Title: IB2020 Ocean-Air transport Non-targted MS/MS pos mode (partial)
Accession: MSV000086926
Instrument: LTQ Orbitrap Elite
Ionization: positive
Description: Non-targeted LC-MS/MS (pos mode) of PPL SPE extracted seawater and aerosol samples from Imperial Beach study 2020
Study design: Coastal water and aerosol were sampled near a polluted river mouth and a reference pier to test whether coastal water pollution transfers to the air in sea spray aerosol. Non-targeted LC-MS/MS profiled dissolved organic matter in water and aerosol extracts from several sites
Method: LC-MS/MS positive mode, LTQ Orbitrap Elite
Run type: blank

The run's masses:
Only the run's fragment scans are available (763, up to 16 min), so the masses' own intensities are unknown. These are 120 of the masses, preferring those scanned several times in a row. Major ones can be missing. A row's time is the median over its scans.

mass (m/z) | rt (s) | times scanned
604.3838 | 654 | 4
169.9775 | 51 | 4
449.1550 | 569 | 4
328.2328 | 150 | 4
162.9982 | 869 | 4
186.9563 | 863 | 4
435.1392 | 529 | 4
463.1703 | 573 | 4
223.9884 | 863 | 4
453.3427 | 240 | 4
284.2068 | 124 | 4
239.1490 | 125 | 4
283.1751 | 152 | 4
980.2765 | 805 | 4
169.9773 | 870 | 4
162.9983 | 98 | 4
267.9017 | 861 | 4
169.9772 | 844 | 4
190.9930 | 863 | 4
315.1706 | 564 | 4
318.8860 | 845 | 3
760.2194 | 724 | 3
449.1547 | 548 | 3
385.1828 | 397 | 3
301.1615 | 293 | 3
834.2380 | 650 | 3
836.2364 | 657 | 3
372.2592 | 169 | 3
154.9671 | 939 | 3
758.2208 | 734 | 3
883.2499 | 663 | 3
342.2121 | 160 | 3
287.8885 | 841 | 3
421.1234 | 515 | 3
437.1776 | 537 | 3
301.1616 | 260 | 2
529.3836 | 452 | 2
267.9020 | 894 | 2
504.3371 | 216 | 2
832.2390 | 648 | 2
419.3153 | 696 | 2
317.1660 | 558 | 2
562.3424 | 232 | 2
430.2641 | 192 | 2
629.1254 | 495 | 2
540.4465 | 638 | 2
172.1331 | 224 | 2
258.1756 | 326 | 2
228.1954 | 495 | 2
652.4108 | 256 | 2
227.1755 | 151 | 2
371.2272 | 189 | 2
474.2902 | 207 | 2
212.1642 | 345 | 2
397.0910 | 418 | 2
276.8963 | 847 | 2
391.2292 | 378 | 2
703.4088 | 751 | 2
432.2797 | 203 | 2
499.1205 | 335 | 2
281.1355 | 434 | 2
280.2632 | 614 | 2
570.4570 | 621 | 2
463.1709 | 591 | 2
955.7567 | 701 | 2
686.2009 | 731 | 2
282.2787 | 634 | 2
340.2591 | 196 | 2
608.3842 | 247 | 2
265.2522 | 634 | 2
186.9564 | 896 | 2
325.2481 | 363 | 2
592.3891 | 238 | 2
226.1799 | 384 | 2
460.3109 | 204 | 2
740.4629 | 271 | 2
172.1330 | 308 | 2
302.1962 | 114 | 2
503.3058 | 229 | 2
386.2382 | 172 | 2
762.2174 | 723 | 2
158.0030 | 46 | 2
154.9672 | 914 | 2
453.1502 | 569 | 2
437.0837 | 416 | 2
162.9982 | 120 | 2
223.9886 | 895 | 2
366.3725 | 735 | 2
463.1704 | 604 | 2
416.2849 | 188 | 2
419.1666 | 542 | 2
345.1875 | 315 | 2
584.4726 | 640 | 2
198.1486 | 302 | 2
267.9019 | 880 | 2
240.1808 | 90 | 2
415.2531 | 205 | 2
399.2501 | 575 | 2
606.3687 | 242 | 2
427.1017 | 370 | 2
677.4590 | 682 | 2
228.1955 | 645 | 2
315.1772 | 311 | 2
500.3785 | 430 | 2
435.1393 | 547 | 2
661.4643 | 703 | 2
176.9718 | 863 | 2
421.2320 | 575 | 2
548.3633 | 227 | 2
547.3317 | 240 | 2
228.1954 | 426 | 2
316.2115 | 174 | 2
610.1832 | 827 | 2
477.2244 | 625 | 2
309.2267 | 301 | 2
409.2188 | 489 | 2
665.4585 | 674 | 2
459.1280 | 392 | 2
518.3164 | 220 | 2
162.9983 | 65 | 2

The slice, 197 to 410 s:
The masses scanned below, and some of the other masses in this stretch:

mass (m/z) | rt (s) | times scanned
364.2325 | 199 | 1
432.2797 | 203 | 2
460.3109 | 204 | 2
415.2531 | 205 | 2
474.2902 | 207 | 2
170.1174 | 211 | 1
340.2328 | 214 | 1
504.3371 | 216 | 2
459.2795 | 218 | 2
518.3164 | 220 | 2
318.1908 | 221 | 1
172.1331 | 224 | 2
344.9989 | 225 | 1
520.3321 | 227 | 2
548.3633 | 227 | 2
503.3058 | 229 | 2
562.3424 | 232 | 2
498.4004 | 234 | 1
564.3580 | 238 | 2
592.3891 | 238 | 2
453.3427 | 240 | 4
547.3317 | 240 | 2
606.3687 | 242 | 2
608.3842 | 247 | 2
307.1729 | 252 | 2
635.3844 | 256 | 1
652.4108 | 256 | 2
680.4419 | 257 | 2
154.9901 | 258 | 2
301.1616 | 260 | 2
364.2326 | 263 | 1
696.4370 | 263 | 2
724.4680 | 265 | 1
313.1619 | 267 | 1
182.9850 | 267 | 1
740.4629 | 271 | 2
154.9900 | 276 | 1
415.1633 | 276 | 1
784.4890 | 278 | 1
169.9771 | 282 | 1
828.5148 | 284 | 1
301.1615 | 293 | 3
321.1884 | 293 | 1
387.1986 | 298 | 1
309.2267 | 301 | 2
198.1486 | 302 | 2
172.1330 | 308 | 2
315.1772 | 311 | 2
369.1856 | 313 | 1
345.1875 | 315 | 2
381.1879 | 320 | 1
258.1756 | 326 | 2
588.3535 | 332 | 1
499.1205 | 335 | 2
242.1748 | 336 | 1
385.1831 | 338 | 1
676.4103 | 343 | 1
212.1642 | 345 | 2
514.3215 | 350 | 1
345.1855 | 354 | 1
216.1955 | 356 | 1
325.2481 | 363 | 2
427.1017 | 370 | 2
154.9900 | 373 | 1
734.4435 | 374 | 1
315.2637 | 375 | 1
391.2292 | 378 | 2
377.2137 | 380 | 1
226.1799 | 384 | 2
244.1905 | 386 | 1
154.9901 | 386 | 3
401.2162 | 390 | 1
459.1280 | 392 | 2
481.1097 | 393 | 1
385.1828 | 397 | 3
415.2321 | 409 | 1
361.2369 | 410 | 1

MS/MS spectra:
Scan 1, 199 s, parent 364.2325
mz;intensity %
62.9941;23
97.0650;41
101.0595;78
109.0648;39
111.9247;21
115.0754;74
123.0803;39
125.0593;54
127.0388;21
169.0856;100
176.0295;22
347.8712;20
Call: Likely formula C17H30O7 ([M+NH4]+, ion C17H34NO7+).
Peak assignments:
- 169.0856: C9H13O3+
- 127.0388: C6H7O3+
- 125.0593: C7H9O2+
- 123.0803: C8H11O+
- 115.0754: C6H11O2+
- 109.0648: C7H9O+
- 101.0595: C5H9O2+
- 97.0650: C6H9O+

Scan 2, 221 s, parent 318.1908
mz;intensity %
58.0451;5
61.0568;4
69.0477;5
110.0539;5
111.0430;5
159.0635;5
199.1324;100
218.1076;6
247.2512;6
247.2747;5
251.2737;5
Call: Ion formula probably C15H28NO6+. This scan alone may not settle the call.
Peak assignments:
- 199.1324: C11H19O3+
- 111.0430: C6H7O2+

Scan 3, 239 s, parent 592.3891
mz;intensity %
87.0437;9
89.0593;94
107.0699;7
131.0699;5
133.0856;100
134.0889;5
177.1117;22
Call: Likely formula C26H54O13 ([M+NH4]+, ion C26H58NO13+). Class: Organooxygen compounds.
Peak assignments:
- 177.1117: C8H17O4+
- 133.0856: C6H13O3+
- 131.0699: C6H11O3+
- 107.0699: C4H11O3+
- 89.0593: C4H9O2+
- 87.0437: C4H7O2+
Chance of each structure for C26H54O13 [M+NH4]+:
- 0.43 CCOCCOCCOCCOCCOCCOCCOCCOCCOCCOCCOCCOCCO
- 0.05 OCCOCCOCCOCCOCCOCCCCOCCOCCOCCOCCOCCOCCO
- 0.52 something else

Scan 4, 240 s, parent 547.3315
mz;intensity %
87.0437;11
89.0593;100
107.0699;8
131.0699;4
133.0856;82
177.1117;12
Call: Likely dodecaethylene glycol, OCCOCCOCCOCCOCCOCCOCCOCCOCCOCCOCCOCCO (C24H50O13, [M+H]+).
Peak assignments:
- 177.1117: C8H17O4+
- 133.0856: C6H13O3+
- 131.0699: C6H11O3+
- 107.0699: C4H11O3+
- 89.0593: C4H9O2+
- 87.0437: C4H7O2+
Chance of each structure for C24H50O13 [M+H]+:
- 0.84 dodecaethylene glycol, OCCOCCOCCOCCOCCOCCOCCOCCOCCOCCOCCOCCO
- 0.16 something else

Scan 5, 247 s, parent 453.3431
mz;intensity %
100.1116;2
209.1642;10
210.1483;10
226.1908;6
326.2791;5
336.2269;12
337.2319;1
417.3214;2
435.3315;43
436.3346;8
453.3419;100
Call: Tentatively O=C1CCCCC(=O)NCCCCCCNC(=O)CCCCC(=O)NCCCCCCN1 (C24H44N4O4, [M+H]+).
Peak assignments:
- 453.3419: C24H45N4O4+ precursor
- 435.3315: C24H43N4O3+ (loss of H2O)
- 336.2269: C18H30N3O3+
- 326.2791: C18H36N3O2+
- 226.1908: C12H24N3O+
- 210.1483: C12H20NO2+
- 209.1642: C12H21N2O+
- 100.1116: C6H14N+
Chance of each structure for C24H44N4O4 [M+H]+:
- 0.65 O=C1CCCCC(=O)NCCCCCCNC(=O)CCCCC(=O)NCCCCCCN1
- 0.08 O=C1CCCCCNC(=O)CCCCCNC(=O)CCCCCNC(=O)CCCCCN1
- 0.27 something else

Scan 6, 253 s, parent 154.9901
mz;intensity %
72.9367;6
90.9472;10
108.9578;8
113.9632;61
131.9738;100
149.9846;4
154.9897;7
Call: Likely inorganic or metal-containing ion.

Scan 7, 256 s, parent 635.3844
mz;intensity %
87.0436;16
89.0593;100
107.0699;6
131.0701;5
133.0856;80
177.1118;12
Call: Likely HO-PEG14-OH, OCCOCCOCCOCCOCCOCCOCCOCCOCCOCCOCCOCCOCCOCCO (C28H58O15, [M+H]+). Class: Organooxygen compounds.
Peak assignments:
- 177.1118: C8H17O4+
- 133.0856: C6H13O3+
- 131.0701: C6H11O3+
- 107.0699: C4H11O3+
- 89.0593: C4H9O2+
- 87.0436: C4H7O2+
Chance of each structure for C28H58O15 [M+H]+:
- 0.83 HO-PEG14-OH, OCCOCCOCCOCCOCCOCCOCCOCCOCCOCCOCCOCCOCCOCCO
- 0.17 something else

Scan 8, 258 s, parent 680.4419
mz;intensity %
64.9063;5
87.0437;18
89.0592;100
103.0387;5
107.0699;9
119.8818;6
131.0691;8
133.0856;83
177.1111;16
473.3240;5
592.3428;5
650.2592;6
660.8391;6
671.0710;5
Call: Tentatively OCCOCCOCCOCCOCCOCCOCCCCOCCOCCOCCOCCOCCOCCOCCO or a related isomer (C30H62O15, [M+NH4]+). Class: Organooxygen compounds.
Peak assignments:
- 177.1111: C8H17O4+
- 133.0856: C6H13O3+
- 131.0691: C6H11O3+
- 107.0699: C4H11O3+
- 103.0387: C4H7O3+
- 89.0592: C4H9O2+
- 87.0437: C4H7O2+

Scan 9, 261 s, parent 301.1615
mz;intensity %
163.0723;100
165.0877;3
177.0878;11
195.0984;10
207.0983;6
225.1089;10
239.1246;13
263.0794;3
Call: Likely formula C11H20N6O4 ([M+H]+, ion C11H21N6O4+).
Peak assignments:
- 239.1246: C9H15N6O2+ (loss of C2H6O2)
- 225.1089: C8H13N6O2+ (loss of C3H8O2)
- 207.0983: C8H11N6O+
- 195.0984: C7H11N6O+
- 163.0723: C6H7N6+
Chance of each structure:
- 0.18 COCNc1nc(N(CO)COC)nc(N(CO)COC)n1 as [M+H-H2O]+
- 0.07 COCNc1nc(NC(C)=O)nc(N(COC)COC)n1 as [M+H]+
- 0.06 COCN(CO)c1nc(NCO)nc(N(COC)COC)n1 as [M+H-H2O]+
- 0.04 COCNc1nc(N(C)COC)nc(N(C=O)COC)n1 as [M+H]+
- 0.65 something else

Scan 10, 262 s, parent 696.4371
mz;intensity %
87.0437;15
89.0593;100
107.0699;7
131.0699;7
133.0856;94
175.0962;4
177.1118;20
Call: Likely HO-PEG15-OH, OCCOCCOCCOCCOCCOCCOCCOCCOCCOCCOCCOCCOCCOCCOCCO (C30H62O16, [M+NH4]+). Class: Organooxygen compounds.
Peak assignments:
- 177.1118: C8H17O4+
- 133.0856: C6H13O3+
- 131.0699: C6H11O3+
- 107.0699: C4H11O3+
- 89.0593: C4H9O2+
- 87.0437: C4H7O2+
Chance of each structure for C30H62O16 [M+NH4]+:
- 0.89 HO-PEG15-OH, OCCOCCOCCOCCOCCOCCOCCOCCOCCOCCOCCOCCOCCOCCOCCO
- 0.11 something else

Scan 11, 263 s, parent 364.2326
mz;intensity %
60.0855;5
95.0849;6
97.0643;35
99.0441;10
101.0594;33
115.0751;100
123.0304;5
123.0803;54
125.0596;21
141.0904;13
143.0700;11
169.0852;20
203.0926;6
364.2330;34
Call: Likely formula C17H30O7 ([M+NH4]+, ion C17H34NO7+).
Peak assignments:
- 364.2330: C17H34NO7+ precursor
- 169.0852: C9H13O3+
- 143.0700: C7H11O3+
- 141.0904: C8H13O2+
- 125.0596: C7H9O2+
- 123.0803: C8H11O+
- 115.0751: C6H11O2+
- 101.0594: C5H9O2+
- 99.0441: C5H7O2+
- 97.0643: C6H9O+
- 95.0849: C7H11+

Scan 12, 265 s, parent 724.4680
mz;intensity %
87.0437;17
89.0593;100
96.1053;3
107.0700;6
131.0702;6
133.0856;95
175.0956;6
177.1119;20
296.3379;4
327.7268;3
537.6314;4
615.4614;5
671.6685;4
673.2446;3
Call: Ion formula probably C32H70NO16+.
Peak assignments:
- 177.1119: C8H17O4+
- 175.0956: C8H15O4+
- 133.0856: C6H13O3+
- 131.0702: C6H11O3+
- 107.0700: C4H11O3+
- 89.0593: C4H9O2+
- 87.0437: C4H7O2+
Chance of each structure for C32H66O16 [M+NH4]+:
- 0.11 OCCOCCOCCOCCOCCOCCOCCOCCCCOCCOCCOCCOCCOCCOCCOCCO (in silico)
- 0.04 CCOCCOCCOCCOCCOCCOCCOCCOCCOCCOCCOCCOCCOCCOCCOCCO
- 0.85 something else

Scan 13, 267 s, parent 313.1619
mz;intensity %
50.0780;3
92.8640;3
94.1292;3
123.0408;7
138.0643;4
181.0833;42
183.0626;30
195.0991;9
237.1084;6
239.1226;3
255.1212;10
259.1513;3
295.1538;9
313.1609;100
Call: Likely formula C14H26O6 ([M+Na]+, ion C14H26NaO6+).
Peak assignments:
- 313.1609: C14H26NaO6+ precursor
- 259.1513: C11H24NaO5+ (loss of C3H2O)
- 237.1084: C11H18NaO4+ (loss of C3H8O2)
- 195.0991: C9H16NaO3+
- 183.0626: C7H12NaO4+
- 181.0833: C8H14NaO3+
- 123.0408: C5H8NaO2+

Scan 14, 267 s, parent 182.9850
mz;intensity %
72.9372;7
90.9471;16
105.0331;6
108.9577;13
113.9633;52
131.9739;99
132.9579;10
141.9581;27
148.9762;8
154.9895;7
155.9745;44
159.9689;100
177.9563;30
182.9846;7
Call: Likely inorganic or metal-containing ion.

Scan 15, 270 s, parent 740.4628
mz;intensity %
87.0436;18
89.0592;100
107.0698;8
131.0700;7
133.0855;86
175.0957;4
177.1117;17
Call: Likely HO-PEG16-OH, OCCOCCOCCOCCOCCOCCOCCOCCOCCOCCOCCOCCOCCOCCOCCOCCO (C32H66O17, [M+NH4]+).
Peak assignments:
- 177.1117: C8H17O4+
- 133.0855: C6H13O3+
- 131.0700: C6H11O3+
- 107.0698: C4H11O3+
- 89.0592: C4H9O2+
- 87.0436: C4H7O2+
Chance of each structure for C32H66O17 [M+NH4]+:
- 0.84 HO-PEG16-OH, OCCOCCOCCOCCOCCOCCOCCOCCOCCOCCOCCOCCOCCOCCOCCOCCO
- 0.16 something else

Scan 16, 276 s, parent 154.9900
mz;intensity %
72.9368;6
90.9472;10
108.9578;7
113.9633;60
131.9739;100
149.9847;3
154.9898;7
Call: Likely inorganic or metal-containing ion.

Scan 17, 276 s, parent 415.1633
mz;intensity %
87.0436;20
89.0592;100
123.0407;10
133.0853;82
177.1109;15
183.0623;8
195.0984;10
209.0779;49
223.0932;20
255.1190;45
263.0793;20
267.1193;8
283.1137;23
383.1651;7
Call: Fragments with one fitting formula: 133.0853 C6H13O3+, 89.0592 C4H9O2+, 87.0436 C4H7O2+. Often a marker: 133.0853 (polyethylene glycol unit), 89.0592 (polyethylene glycol unit); isomers are possible.

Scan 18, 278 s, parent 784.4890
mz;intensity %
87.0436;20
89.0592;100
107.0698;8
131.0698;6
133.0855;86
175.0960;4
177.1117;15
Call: Likely HO-PEG17-OH, OCCOCCOCCOCCOCCOCCOCCOCCOCCOCCOCCOCCOCCOCCOCCOCCOCCO (C34H70O18, [M+NH4]+). Class: Organooxygen compounds.
Peak assignments:
- 177.1117: C8H17O4+
- 133.0855: C6H13O3+
- 131.0698: C6H11O3+
- 107.0698: C4H11O3+
- 89.0592: C4H9O2+
- 87.0436: C4H7O2+
Chance of each structure for C34H70O18 [M+NH4]+:
- 0.87 HO-PEG17-OH, OCCOCCOCCOCCOCCOCCOCCOCCOCCOCCOCCOCCOCCOCCOCCOCCOCCO
- 0.13 something else

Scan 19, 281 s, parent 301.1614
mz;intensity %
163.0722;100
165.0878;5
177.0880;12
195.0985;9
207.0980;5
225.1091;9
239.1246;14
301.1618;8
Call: Likely formula C11H20N6O4 ([M+H]+, ion C11H21N6O4+).
Peak assignments:
- 301.1618: C11H21N6O4+ precursor
- 239.1246: C9H15N6O2+ (loss of C2H6O2)
- 225.1091: C8H13N6O2+ (loss of C3H8O2)
- 207.0980: C8H11N6O+
- 195.0985: C7H11N6O+
- 165.0878: C6H9N6+
- 163.0722: C6H7N6+
Chance of each structure:
- 0.18 COCNc1nc(N(CO)COC)nc(N(CO)COC)n1 as [M+H-H2O]+
- 0.07 COCNc1nc(NC(C)=O)nc(N(COC)COC)n1 as [M+H]+
- 0.06 COCN(CO)c1nc(NCO)nc(N(COC)COC)n1 as [M+H-H2O]+
- 0.04 COCNc1nc(N(C)COC)nc(N(C=O)COC)n1 as [M+H]+
- 0.65 something else

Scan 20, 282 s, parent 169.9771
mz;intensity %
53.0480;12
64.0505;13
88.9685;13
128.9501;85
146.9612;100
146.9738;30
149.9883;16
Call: Likely inorganic or metal-containing ion.

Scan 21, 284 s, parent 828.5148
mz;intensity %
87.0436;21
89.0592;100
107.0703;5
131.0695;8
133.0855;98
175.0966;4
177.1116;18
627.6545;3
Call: Tentatively OCCOCCOCCOCCOCCOCCOCCOCCOCCOCCOCCOCCOCCOCCOCCOCCOCCOCCO (C36H74O19, [M+NH4]+). Class: Organooxygen compounds.
Peak assignments:
- 177.1116: C8H17O4+
- 133.0855: C6H13O3+
- 131.0695: C6H11O3+
- 107.0703: C4H11O3+
- 89.0592: C4H9O2+
- 87.0436: C4H7O2+
Chance of each structure for C36H74O19 [M+NH4]+:
- 0.69 OCCOCCOCCOCCOCCOCCOCCOCCOCCOCCOCCOCCOCCOCCOCCOCCOCCOCCO
- 0.31 something else

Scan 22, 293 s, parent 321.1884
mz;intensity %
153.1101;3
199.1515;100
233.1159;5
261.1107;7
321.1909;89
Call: Candidate ion formulas, none certain: C19H29O2S+, score 0.13.

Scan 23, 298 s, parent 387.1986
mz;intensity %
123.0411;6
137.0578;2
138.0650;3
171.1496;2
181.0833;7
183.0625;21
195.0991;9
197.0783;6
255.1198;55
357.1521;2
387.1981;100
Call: Likely formula C17H32O8 ([M+Na]+, ion C17H32NaO8+).
Peak assignments:
- 387.1981: C17H32NaO8+ precursor
- 255.1198: C11H20NaO5+
- 197.0783: C8H14NaO4+
- 195.0991: C9H16NaO3+
- 183.0625: C7H12NaO4+
- 181.0833: C8H14NaO3+
- 123.0411: C5H8NaO2+

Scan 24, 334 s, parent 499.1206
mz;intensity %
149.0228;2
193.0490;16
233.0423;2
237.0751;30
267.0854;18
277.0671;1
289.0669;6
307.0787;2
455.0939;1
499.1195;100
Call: Likely formula C23H24O11 ([M+Na]+, ion C23H24NaO11+).
Peak assignments:
- 499.1195: C23H24NaO11+ precursor
- 307.0787: C13H16NaO7+
- 289.0669: C13H14NaO6+
- 277.0671: C12H14NaO6+
- 267.0854: C13H15O6+
- 237.0751: C12H13O5+
- 233.0423: C10H10NaO5+
- 193.0490: C10H9O4+
- 149.0228: C8H5O3+
Chance of each structure for C23H24O11 [M+Na]+:
- 0.07 O=C(OCCO)c1ccc(C(=O)OCCOC(=O)c2ccc(C(=O)OCC(O)CO)cc2)cc1 (in silico)
- 0.07 O=C(OCCO)c1ccccc1C(=O)OCCOC(=O)c1ccccc1C(=O)OCC(O)CO (in silico)
- 0.86 something else

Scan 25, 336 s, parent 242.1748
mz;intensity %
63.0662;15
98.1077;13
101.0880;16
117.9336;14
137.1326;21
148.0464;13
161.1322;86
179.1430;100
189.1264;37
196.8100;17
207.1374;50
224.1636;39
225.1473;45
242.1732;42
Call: Ion formula C13H24NO3+; adduct and structure open.
Peak assignments:
- 242.1732: C13H24NO3+ precursor
- 225.1473: C13H21O3+ (loss of NH3)
- 224.1636: C13H22NO2+ (loss of H2O)
- 207.1374: C13H19O2+ (loss of H2O + NH3)
- 189.1264: C13H17O+ (loss of 2 H2O + NH3)
- 179.1430: C12H19O+ (loss of CH5NO2)
- 161.1322: C12H17+
- 137.1326: C10H17+

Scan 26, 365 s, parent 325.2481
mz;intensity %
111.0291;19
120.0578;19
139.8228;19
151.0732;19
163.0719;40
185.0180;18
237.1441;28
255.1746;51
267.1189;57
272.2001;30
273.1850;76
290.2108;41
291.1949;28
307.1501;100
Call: Ion formula probably C18H33N2O3+. This scan alone may not settle the call.

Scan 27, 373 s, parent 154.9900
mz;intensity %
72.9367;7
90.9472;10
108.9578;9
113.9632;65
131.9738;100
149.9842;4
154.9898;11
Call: Likely inorganic or metal-containing ion.

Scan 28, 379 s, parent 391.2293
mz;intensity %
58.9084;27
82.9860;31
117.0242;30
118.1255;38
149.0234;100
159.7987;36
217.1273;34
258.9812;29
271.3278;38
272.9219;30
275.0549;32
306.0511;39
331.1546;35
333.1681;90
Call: Ion formula probably C17H36NaO8+. Another ion of the same compound would help confirm this.

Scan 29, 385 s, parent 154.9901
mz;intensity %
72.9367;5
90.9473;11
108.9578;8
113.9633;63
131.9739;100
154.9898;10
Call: Likely inorganic or metal-containing ion.

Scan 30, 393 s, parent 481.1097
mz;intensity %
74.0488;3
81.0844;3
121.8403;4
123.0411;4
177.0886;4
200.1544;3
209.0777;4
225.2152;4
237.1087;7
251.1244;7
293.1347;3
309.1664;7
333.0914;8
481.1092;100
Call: Ion formula probably C23H22NaO10+. Another ion of the same compound would help confirm this.

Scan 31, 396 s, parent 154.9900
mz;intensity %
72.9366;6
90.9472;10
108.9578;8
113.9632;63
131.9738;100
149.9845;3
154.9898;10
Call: Likely inorganic or metal-containing ion.

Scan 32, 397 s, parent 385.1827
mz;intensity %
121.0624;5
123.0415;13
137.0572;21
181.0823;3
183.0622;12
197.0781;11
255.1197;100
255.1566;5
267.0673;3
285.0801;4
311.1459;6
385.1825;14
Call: Likely formula C17H30O8 ([M+Na]+, ion C17H30NaO8+).
Peak assignments:
- 385.1825: C17H30NaO8+ precursor
- 311.1459: C14H24NaO6+ (loss of C3H6O2)
- 255.1566: C12H24NaO4+
- 255.1197: C11H20NaO5+
- 197.0781: C8H14NaO4+
- 183.0622: C7H12NaO4+
- 137.0572: C6H10NaO2+
- 123.0415: C5H8NaO2+
- 121.0624: C6H10NaO+

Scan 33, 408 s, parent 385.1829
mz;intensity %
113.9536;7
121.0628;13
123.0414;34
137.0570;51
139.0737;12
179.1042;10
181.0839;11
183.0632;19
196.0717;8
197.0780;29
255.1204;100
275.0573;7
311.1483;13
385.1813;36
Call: Likely formula C17H30O8 ([M+Na]+, ion C17H30NaO8+).
Peak assignments:
- 385.1813: C17H30NaO8+ precursor
- 311.1483: C16H23O6+
- 255.1204: C11H20NaO5+
- 197.0780: C8H14NaO4+
- 183.0632: C7H12NaO4+
- 181.0839: C8H14NaO3+
- 179.1042: C9H16NaO2+
- 137.0570: C6H10NaO2+
- 123.0414: C5H8NaO2+
- 121.0628: C6H10NaO+

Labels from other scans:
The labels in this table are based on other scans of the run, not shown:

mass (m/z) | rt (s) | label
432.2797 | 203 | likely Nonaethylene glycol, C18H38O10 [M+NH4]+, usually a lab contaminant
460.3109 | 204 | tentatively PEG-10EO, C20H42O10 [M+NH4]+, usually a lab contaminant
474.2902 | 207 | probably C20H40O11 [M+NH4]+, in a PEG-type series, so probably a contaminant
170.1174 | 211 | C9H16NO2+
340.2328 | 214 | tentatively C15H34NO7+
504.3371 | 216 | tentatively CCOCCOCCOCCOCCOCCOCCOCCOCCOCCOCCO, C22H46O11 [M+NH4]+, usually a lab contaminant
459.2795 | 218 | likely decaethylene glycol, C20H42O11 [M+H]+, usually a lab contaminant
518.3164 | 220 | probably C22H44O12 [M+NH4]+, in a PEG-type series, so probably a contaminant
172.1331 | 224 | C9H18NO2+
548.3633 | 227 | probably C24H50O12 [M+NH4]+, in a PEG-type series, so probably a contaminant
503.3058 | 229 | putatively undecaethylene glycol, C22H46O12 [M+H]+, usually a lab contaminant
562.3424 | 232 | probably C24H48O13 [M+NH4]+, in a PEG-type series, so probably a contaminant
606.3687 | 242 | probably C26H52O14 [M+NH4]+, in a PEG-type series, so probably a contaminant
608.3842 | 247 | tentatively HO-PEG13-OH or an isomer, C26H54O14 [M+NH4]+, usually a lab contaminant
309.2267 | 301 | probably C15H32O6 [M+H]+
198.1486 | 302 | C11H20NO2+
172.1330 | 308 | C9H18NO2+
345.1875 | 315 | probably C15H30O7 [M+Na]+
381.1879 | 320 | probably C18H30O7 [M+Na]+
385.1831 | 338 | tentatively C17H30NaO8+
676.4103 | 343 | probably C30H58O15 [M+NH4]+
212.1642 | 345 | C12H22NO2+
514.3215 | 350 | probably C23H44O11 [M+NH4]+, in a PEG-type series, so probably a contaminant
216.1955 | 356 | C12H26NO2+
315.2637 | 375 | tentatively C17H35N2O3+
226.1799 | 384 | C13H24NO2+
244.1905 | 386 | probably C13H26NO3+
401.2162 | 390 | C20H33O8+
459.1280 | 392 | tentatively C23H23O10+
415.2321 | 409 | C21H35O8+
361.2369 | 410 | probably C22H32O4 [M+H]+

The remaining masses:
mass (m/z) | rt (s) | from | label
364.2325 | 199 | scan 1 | probably C17H30O7 [M+NH4]+
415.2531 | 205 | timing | probably [M+H]+ of the molecule that gives 432.2797 (likely Nonaethylene glycol), usually a lab contaminant
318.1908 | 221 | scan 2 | tentatively C15H28NO6+
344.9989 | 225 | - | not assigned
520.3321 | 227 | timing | probably [M+NH4]+ of the molecule that gives 503.3058 (putatively undecaethylene glycol), usually a lab contaminant
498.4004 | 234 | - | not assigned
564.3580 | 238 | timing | probably [M+NH4]+ of the molecule that gives 547.3317 (likely dodecaethylene glycol), usually a lab contaminant
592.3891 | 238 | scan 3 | probably C26H54O13 [M+NH4]+, in a PEG-type series, so probably a contaminant
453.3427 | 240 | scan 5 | tentatively O=C1CCCCC(=O)NCCCCCCNC(=O)CCCCC(=O)NCCCCCCN1, C24H44N4O4 [M+H]+, usually a lab contaminant
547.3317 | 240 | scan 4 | likely dodecaethylene glycol, C24H50O13 [M+H]+, usually a lab contaminant
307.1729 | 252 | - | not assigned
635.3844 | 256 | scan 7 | likely HO-PEG14-OH, C28H58O15 [M+H]+, usually a lab contaminant
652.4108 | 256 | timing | probably [M+NH4]+ of the molecule that gives 635.3844 (likely HO-PEG14-OH), usually a lab contaminant
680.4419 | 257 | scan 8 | tentatively OCCOCCOCCOCCOCCOCCOCCCCOCCOCCOCCOCCOCCOCCOCCO or an isomer, C30H62O15 [M+NH4]+, usually a lab contaminant
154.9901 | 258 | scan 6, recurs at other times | probably an inorganic or metal-containing ion (perhaps background, or a peak's tail)
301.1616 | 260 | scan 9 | probably C11H20N6O4 [M+H]+
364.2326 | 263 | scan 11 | probably C17H30O7 [M+NH4]+
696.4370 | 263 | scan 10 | likely HO-PEG15-OH, C30H62O16 [M+NH4]+, usually a lab contaminant
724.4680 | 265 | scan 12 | tentatively C32H70NO16+
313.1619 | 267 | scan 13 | probably C14H26O6 [M+Na]+
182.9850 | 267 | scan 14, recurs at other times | probably an inorganic or metal-containing ion (perhaps background, or a peak's tail)
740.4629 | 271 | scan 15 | likely HO-PEG16-OH, C32H66O17 [M+NH4]+, usually a lab contaminant
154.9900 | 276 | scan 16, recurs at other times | probably an inorganic or metal-containing ion (perhaps background, or a peak's tail)
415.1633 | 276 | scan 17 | not assigned
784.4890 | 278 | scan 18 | likely HO-PEG17-OH, C34H70O18 [M+NH4]+, usually a lab contaminant
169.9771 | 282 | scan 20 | probably an inorganic or metal-containing ion
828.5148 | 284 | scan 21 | tentatively OCCOCCOCCOCCOCCOCCOCCOCCOCCOCCOCCOCCOCCOCCOCCOCCOCCOCCO, C36H74O19 [M+NH4]+, usually a lab contaminant
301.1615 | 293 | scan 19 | probably C11H20N6O4 [M+H]+
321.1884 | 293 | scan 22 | not assigned
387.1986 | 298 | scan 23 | probably C17H32O8 [M+Na]+
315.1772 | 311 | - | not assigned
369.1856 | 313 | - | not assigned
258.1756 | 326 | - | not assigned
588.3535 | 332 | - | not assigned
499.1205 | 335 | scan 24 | probably C23H24O11 [M+Na]+
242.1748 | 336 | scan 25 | C13H24NO3+
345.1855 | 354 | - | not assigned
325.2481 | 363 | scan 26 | tentatively C18H33N2O3+
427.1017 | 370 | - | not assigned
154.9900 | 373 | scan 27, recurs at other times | probably an inorganic or metal-containing ion (perhaps background, or a peak's tail)
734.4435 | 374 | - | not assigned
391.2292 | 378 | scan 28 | tentatively C17H36NaO8+
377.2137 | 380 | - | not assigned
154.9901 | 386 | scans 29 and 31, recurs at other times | probably an inorganic or metal-containing ion (perhaps background, or a peak's tail)
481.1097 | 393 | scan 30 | tentatively C23H22NaO10+
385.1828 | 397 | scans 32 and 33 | probably C17H30O8 [M+Na]+

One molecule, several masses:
- At 203 s, 2 masses probably come from one molecule, likely Nonaethylene glycol (C18H38O10), usually a lab contaminant: 432.2797 [M+NH4]+ and 415.2531 [M+H]+.
- At 229 s, 2 masses probably come from one molecule, putatively undecaethylene glycol (C22H46O12), usually a lab contaminant: 503.3058 [M+H]+ and 520.3321 [M+NH4]+.
- At 240 s, 2 masses probably come from one molecule, likely dodecaethylene glycol (C24H50O13), usually a lab contaminant: 547.3317 [M+H]+ and 564.3580 [M+NH4]+.
- At 256 s, 2 masses probably come from one molecule, likely HO-PEG14-OH (C28H58O15), usually a lab contaminant: 635.3844 [M+H]+ and 652.4108 [M+NH4]+.